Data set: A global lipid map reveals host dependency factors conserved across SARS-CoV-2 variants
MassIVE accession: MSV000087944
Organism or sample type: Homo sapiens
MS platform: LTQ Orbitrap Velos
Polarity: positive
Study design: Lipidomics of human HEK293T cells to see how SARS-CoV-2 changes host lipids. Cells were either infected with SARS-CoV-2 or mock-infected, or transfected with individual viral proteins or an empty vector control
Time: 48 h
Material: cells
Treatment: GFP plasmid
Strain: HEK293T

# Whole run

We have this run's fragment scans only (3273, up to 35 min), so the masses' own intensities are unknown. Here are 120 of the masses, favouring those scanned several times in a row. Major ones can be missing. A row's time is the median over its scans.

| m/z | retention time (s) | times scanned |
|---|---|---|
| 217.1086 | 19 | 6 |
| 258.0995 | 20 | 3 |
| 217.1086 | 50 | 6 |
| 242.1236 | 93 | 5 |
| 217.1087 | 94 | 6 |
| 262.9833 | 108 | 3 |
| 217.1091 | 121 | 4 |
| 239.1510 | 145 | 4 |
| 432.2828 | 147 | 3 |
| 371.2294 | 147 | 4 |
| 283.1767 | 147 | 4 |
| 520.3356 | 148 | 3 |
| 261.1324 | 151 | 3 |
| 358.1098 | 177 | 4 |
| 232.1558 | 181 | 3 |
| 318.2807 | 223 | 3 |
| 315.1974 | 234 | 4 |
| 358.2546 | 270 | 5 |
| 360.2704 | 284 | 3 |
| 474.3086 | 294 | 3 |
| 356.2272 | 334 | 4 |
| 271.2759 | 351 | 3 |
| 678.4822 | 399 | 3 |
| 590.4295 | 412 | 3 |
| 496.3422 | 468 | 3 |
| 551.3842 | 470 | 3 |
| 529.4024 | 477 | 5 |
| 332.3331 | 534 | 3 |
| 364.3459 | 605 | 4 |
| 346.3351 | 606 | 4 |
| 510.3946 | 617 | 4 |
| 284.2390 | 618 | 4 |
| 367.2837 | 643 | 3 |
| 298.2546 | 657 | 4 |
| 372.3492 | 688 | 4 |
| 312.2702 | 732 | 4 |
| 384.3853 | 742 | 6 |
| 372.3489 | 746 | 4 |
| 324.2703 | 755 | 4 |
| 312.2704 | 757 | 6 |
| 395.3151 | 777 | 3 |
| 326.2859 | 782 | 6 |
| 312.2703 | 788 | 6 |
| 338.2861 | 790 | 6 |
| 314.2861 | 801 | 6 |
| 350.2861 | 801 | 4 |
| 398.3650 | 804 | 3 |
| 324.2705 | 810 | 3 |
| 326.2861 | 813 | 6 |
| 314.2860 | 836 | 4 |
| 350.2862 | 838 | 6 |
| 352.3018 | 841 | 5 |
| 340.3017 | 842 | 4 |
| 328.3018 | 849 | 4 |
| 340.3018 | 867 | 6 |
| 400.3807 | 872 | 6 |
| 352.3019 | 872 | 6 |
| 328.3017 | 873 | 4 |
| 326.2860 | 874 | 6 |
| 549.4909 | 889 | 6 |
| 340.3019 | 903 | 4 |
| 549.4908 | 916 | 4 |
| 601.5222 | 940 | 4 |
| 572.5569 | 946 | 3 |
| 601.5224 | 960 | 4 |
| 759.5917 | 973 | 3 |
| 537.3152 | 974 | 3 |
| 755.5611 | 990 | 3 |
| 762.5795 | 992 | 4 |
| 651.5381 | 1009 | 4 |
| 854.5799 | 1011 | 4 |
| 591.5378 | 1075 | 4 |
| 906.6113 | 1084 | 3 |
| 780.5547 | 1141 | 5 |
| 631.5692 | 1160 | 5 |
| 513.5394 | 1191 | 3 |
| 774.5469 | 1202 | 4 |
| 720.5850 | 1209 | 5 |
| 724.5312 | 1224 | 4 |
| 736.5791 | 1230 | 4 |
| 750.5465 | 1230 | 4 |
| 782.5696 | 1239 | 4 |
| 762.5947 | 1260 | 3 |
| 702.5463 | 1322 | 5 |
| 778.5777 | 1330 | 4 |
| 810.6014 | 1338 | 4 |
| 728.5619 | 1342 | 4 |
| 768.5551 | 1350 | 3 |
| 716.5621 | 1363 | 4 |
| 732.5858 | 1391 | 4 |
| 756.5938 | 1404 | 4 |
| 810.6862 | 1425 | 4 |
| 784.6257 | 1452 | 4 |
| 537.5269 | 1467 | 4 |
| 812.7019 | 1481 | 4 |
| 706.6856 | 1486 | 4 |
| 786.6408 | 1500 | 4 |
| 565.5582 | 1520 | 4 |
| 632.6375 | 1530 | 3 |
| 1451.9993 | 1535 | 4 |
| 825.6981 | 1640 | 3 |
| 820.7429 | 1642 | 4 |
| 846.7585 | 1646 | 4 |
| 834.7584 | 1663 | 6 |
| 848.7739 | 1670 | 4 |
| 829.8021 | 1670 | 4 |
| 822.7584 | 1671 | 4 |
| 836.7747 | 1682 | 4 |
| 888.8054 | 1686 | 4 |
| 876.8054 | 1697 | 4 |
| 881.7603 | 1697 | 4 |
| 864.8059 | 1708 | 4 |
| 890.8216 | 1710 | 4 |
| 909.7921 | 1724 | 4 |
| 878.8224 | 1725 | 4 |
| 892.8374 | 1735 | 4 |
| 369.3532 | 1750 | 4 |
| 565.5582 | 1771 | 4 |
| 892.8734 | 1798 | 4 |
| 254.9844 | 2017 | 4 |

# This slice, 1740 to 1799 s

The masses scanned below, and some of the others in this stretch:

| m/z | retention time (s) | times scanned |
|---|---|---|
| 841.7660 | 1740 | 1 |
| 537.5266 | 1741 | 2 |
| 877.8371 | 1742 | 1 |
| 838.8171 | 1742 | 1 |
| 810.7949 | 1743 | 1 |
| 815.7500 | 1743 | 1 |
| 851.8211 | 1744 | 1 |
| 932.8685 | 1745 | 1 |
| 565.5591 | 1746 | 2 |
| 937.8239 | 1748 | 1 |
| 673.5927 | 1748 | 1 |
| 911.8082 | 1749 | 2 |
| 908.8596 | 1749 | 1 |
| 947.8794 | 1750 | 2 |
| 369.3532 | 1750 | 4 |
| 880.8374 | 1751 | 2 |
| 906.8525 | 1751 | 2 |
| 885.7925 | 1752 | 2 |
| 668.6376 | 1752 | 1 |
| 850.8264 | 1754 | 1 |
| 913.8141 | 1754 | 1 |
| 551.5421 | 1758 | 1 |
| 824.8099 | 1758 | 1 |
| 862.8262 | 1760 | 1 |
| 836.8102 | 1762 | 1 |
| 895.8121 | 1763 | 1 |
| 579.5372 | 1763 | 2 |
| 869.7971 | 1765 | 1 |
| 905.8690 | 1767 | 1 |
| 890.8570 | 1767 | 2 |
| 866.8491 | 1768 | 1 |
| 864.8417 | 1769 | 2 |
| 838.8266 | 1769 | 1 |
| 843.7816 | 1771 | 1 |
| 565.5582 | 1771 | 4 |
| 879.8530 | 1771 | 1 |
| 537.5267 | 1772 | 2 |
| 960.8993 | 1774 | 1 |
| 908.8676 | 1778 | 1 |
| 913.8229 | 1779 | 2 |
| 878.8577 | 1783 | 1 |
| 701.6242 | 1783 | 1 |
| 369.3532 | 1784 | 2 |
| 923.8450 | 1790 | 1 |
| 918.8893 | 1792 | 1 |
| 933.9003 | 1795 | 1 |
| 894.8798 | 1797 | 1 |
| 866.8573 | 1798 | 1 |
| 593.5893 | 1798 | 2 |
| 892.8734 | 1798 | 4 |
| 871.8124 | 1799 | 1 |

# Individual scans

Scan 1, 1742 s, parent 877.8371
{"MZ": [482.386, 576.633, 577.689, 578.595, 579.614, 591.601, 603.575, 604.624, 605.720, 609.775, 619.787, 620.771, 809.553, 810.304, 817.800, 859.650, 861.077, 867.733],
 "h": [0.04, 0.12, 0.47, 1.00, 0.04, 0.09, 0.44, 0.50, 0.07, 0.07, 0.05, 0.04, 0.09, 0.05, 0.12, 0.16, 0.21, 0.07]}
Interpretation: Tentative composition C55H109N2O5+. This scan alone may not settle the call.

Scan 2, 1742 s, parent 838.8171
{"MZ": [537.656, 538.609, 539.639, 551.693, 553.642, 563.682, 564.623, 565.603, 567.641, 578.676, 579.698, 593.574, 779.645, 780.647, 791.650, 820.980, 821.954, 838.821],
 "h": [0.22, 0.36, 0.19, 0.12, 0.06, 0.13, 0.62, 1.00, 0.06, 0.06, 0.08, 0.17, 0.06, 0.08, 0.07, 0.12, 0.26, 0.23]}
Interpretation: Tentative composition C53H106NO5+. What was isolated is the M+2 isotope of that ion.

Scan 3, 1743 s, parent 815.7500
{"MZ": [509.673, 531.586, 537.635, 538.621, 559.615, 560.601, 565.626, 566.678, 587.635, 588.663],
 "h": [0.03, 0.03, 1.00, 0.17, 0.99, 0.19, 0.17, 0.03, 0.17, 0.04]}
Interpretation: Tentative composition C51H100NaO5+. Another ion of the same compound would help confirm this.

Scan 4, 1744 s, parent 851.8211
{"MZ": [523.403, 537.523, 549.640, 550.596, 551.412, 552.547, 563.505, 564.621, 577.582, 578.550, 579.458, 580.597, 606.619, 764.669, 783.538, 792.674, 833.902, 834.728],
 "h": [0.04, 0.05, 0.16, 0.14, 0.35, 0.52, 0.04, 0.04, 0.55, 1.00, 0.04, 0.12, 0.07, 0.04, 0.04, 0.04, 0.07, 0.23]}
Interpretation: Tentative composition C53H107N2O5+.

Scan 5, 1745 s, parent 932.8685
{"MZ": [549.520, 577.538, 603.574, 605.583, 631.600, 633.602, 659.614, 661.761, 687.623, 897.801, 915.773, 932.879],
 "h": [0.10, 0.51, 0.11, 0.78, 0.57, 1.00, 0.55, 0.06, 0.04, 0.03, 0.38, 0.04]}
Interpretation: Tentative composition C59H114NO6+.

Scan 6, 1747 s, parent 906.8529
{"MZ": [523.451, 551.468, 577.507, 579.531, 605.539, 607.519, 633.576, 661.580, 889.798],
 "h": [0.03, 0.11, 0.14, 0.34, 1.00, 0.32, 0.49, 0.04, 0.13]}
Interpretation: Tentative composition C57H112NO6+. This scan alone may not settle the call.

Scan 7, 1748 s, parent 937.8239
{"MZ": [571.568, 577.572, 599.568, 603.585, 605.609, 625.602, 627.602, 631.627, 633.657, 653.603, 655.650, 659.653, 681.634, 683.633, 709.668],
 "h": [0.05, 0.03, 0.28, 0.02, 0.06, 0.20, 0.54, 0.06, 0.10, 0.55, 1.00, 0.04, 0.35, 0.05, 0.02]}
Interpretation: Ion formula C59H110NaO6+; adduct and structure open. This scan alone may not settle the call.

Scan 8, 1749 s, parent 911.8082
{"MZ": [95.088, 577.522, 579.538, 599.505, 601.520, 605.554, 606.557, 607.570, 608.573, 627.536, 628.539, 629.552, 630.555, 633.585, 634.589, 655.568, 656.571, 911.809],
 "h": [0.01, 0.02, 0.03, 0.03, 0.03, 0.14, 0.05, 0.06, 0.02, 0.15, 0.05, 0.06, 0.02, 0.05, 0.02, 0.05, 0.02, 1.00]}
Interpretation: Ion C57H108NaO6+, likely [M+Na]+ of C57H108O6; structure open.
Peak assignments: 577.522 C37H69O4+; 599.505 C37H68NaO4+; 601.520 C37H70NaO4+; 605.554 C39H73O4+; 607.570 C39H75O4+; 627.536 C39H72NaO4+; 629.552 C39H74NaO4+; 633.585 C41H77O4+; 655.568 C41H76NaO4+; 911.809 C57H108NaO6+ precursor

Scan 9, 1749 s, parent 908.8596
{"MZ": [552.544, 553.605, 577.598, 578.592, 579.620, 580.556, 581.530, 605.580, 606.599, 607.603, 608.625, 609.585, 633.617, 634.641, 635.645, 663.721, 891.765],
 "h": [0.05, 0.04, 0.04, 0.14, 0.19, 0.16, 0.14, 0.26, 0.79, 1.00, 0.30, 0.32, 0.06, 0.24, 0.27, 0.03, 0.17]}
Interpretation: Ion formula C57H112NO6+; adduct and structure open. What was isolated is the M+2 isotope of that ion.

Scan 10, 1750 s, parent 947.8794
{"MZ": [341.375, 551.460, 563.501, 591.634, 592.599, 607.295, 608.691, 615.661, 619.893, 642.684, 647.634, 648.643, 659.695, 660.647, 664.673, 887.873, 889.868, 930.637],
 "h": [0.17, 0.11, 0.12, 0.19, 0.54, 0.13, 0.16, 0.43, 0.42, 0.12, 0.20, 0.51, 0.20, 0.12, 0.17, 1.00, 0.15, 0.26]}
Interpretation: Tentative composition C59H115N2O6+. Another ion of the same compound would help confirm this.

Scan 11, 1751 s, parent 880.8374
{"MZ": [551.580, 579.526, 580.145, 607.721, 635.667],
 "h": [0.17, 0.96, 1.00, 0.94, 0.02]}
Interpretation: Tentative composition C55H110NO6+.

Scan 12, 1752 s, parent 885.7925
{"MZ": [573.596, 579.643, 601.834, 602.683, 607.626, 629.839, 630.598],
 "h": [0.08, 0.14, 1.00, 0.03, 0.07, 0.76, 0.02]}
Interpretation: Ion formula C55H106NaO6+; adduct and structure open. This scan alone may not settle the call. Much of the strong signal is not assigned to this ion.

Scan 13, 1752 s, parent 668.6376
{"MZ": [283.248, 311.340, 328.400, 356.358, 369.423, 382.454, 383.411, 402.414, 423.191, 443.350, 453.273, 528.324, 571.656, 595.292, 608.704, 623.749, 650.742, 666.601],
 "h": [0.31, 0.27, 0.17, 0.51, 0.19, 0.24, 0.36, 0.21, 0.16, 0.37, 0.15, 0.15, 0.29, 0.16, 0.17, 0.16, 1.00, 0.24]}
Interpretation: Tentative composition C45H82NO2+. This scan alone may not settle the call.

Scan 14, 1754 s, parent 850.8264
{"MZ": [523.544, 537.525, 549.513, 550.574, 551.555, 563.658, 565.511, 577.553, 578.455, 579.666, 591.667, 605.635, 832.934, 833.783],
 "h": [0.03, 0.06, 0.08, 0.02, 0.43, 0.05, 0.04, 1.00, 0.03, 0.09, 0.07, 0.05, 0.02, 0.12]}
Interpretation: Tentative composition C54H108NO5+.

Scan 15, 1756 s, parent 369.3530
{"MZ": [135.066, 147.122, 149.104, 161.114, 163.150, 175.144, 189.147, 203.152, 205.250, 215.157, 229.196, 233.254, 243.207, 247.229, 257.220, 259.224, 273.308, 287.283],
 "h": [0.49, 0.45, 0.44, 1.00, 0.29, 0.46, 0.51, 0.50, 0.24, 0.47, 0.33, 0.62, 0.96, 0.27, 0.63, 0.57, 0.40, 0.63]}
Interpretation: Ion formula C27H45+; adduct and structure open. This scan alone may not settle the call. Much of the strong signal is not assigned to this ion.

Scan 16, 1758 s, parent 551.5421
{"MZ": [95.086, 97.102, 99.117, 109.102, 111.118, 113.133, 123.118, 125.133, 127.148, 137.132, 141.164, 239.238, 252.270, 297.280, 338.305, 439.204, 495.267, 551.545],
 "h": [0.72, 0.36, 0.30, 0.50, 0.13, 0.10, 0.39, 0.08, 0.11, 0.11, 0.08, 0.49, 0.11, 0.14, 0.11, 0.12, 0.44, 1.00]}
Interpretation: Formula candidates: C36H71O3+ 0.68. Top candidate: [M+H]+ of C36H70O3. Under C36H71O3+: peaks explained: 297.280 C19H37O2+, 239.238 C16H31O+, 141.164 C10H21+, 137.132 C10H17+, 127.148 C9H19+, 125.133 C9H17+, 123.118 C9H15+, 113.133 C8H17+, 111.118 C8H15+, 109.102 C8H13+, 99.117 C7H15+, 97.102 C7H13+, 95.086 C7H11+.

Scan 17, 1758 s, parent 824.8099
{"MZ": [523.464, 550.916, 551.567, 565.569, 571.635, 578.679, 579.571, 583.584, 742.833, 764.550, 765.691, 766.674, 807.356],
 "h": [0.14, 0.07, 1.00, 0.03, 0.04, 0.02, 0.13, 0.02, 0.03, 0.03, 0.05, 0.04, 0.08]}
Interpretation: Tentative composition C52H106NO5+. This scan alone may not settle the call.

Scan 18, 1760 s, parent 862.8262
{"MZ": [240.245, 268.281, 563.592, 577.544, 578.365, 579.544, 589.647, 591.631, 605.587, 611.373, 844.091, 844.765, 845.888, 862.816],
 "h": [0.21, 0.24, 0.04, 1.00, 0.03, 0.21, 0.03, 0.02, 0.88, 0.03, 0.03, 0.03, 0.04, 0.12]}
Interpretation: Tentative composition C55H108NO5+.

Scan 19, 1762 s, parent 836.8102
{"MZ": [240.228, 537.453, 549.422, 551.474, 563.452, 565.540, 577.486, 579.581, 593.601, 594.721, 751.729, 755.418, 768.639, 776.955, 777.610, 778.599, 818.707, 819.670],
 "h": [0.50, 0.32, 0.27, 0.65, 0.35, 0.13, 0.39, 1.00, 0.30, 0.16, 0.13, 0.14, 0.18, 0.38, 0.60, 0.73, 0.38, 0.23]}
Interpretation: Tentative composition C53H106NO5+. This scan alone may not settle the call. Much of the strong signal is not assigned to this ion.

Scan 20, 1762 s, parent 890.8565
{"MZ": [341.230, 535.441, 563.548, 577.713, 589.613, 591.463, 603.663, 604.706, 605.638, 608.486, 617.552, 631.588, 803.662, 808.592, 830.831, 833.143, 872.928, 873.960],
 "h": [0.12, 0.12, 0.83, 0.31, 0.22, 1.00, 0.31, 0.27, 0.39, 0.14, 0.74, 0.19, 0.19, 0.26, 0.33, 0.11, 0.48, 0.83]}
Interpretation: Tentative composition C57H112NO5+. This scan alone may not settle the call.

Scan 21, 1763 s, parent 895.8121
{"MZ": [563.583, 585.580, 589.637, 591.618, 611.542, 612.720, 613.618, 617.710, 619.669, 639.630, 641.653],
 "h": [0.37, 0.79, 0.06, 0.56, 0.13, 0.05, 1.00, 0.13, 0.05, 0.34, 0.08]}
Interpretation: Tentative composition C57H108NaO5+. Another ion of the same compound would help confirm this.

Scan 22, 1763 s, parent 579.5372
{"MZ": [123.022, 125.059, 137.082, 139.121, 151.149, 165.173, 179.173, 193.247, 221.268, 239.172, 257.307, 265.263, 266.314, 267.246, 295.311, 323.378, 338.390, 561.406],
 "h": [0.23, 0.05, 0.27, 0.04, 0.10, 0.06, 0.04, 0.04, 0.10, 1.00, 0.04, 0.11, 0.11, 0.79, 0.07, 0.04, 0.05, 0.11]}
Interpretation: Ion formula C37H71O4+; adduct and structure open. This scan alone may not settle the call. Much of the strong signal is not assigned to this ion.

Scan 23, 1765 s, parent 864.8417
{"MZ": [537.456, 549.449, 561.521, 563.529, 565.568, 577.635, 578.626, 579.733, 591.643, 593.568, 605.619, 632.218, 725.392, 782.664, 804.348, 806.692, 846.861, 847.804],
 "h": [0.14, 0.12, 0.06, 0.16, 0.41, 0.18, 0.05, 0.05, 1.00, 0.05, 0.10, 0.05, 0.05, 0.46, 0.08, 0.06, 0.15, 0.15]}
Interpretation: Tentative composition C55H110NO5+.

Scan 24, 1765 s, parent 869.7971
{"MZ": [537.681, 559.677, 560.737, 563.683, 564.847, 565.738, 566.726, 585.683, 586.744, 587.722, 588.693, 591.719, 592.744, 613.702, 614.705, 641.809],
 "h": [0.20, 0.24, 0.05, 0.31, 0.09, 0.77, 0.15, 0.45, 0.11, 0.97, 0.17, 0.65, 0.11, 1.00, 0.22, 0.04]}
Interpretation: Ion formula C55H106NaO5+; adduct and structure open. Another ion of the same compound would help confirm this.

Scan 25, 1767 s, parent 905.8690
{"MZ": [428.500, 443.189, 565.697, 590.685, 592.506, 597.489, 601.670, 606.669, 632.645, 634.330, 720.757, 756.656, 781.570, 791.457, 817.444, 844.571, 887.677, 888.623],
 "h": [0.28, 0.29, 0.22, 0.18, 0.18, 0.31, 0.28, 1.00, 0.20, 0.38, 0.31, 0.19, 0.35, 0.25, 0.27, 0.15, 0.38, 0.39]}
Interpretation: Tentative composition C57H113N2O5+. Another ion of the same compound would help confirm this.

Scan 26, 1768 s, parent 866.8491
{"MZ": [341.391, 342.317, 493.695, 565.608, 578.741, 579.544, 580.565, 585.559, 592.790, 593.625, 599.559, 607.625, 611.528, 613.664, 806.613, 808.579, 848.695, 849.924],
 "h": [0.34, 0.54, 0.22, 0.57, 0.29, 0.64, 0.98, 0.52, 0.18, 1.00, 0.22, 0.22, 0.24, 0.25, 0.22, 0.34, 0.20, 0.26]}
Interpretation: Tentative composition C55H110NO5+. What was isolated is the M+2 isotope of that ion.

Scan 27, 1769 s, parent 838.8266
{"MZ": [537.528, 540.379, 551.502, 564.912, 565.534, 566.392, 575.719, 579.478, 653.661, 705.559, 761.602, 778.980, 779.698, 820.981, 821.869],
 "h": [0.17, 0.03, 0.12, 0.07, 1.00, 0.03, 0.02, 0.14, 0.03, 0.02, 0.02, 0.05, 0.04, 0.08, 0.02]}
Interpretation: Tentative composition C53H108NO5+. Much of the strong signal is not assigned to this ion.

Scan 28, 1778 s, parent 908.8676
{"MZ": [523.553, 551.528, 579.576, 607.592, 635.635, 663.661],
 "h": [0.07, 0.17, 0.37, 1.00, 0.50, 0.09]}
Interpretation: Ion formula C57H114NO6+; adduct and structure open.
Peak assignments: 579.576 C38H75O3+

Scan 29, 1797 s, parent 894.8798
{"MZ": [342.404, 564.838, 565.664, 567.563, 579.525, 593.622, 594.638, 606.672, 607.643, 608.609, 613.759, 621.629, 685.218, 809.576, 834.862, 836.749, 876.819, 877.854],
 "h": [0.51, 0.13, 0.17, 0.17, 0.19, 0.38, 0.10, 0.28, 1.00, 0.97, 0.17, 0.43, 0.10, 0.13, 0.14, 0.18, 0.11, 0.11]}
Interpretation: Tentative composition C57H114NO5+. What was isolated is the M+2 isotope of that ion.

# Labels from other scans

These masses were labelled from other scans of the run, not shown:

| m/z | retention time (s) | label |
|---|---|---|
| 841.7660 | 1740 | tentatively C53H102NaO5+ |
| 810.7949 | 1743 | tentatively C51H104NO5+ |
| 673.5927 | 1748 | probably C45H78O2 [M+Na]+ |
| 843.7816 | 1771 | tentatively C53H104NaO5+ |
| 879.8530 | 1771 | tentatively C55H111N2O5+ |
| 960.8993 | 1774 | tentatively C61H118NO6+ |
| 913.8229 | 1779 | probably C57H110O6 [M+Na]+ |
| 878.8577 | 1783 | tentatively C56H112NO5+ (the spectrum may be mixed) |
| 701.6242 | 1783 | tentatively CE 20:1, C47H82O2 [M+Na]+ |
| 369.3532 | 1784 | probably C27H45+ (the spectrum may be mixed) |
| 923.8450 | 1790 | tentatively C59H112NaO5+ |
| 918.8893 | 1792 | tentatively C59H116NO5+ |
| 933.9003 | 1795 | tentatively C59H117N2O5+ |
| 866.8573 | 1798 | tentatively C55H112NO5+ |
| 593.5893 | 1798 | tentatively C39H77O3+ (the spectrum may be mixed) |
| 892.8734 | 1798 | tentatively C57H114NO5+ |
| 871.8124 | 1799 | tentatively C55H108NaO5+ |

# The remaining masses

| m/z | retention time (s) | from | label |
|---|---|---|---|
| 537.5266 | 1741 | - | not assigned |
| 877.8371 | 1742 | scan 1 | tentatively C55H109N2O5+ |
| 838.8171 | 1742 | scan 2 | perhaps an isotope peak of C53H106NO5+ |
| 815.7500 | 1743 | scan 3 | tentatively C51H100NaO5+ |
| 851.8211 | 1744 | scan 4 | tentatively C53H107N2O5+ |
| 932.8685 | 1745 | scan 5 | tentatively C59H114NO6+ |
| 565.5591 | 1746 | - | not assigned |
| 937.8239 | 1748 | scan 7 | probably C59H110NaO6+ |
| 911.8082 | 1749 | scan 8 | probably C57H108O6 [M+Na]+ |
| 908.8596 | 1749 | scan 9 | perhaps an isotope peak of C57H112NO6+ |
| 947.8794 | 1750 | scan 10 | tentatively C59H115N2O6+ |
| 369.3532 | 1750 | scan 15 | probably C27H45+ (the spectrum may be mixed) |
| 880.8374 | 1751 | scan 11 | tentatively C55H110NO6+ |
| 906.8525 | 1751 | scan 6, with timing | probably [M+NH4]+ of the molecule that gives 911.8082 (C57H108O6) |
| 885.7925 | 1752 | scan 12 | probably C55H106NaO6+ (the spectrum may be mixed) |
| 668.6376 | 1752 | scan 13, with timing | probably [M+NH4]+ of the molecule that gives 673.5927 (C45H78O2) |
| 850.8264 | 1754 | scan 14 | tentatively C54H108NO5+ |
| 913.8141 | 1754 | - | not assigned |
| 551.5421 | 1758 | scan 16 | not assigned |
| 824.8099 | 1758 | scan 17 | tentatively C52H106NO5+ |
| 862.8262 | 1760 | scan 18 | tentatively C55H108NO5+ |
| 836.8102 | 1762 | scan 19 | tentatively C53H106NO5+ (the spectrum may be mixed) |
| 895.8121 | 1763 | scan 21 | tentatively C57H108NaO5+ |
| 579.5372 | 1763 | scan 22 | probably C37H71O4+ (the spectrum may be mixed) |
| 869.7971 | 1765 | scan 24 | probably C55H106NaO5+ |
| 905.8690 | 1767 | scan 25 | tentatively C57H113N2O5+ |
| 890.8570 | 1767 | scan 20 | tentatively C57H112NO5+ |
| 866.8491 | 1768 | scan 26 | perhaps an isotope peak of C55H110NO5+ |
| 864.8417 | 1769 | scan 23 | tentatively C55H110NO5+ |
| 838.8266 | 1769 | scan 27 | tentatively C53H108NO5+ (the spectrum may be mixed) |
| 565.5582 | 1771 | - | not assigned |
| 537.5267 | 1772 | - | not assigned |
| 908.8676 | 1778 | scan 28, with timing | probably [M+NH4]+ of the molecule that gives 913.8229 (C57H110O6) |
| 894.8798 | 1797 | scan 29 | perhaps an isotope peak of C57H114NO5+ |

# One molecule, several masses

- At 1748 s, 2 masses probably come from one molecule, C45H78O2: 673.5927 [M+Na]+ and 668.6376 [M+NH4]+.
- At 1749 s, 2 masses probably come from one molecule, C57H108O6: 911.8082 [M+Na]+ and 906.8525 [M+NH4]+.
- At 1779 s, 2 masses probably come from one molecule, C57H110O6: 913.8229 [M+Na]+ and 908.8676 [M+NH4]+.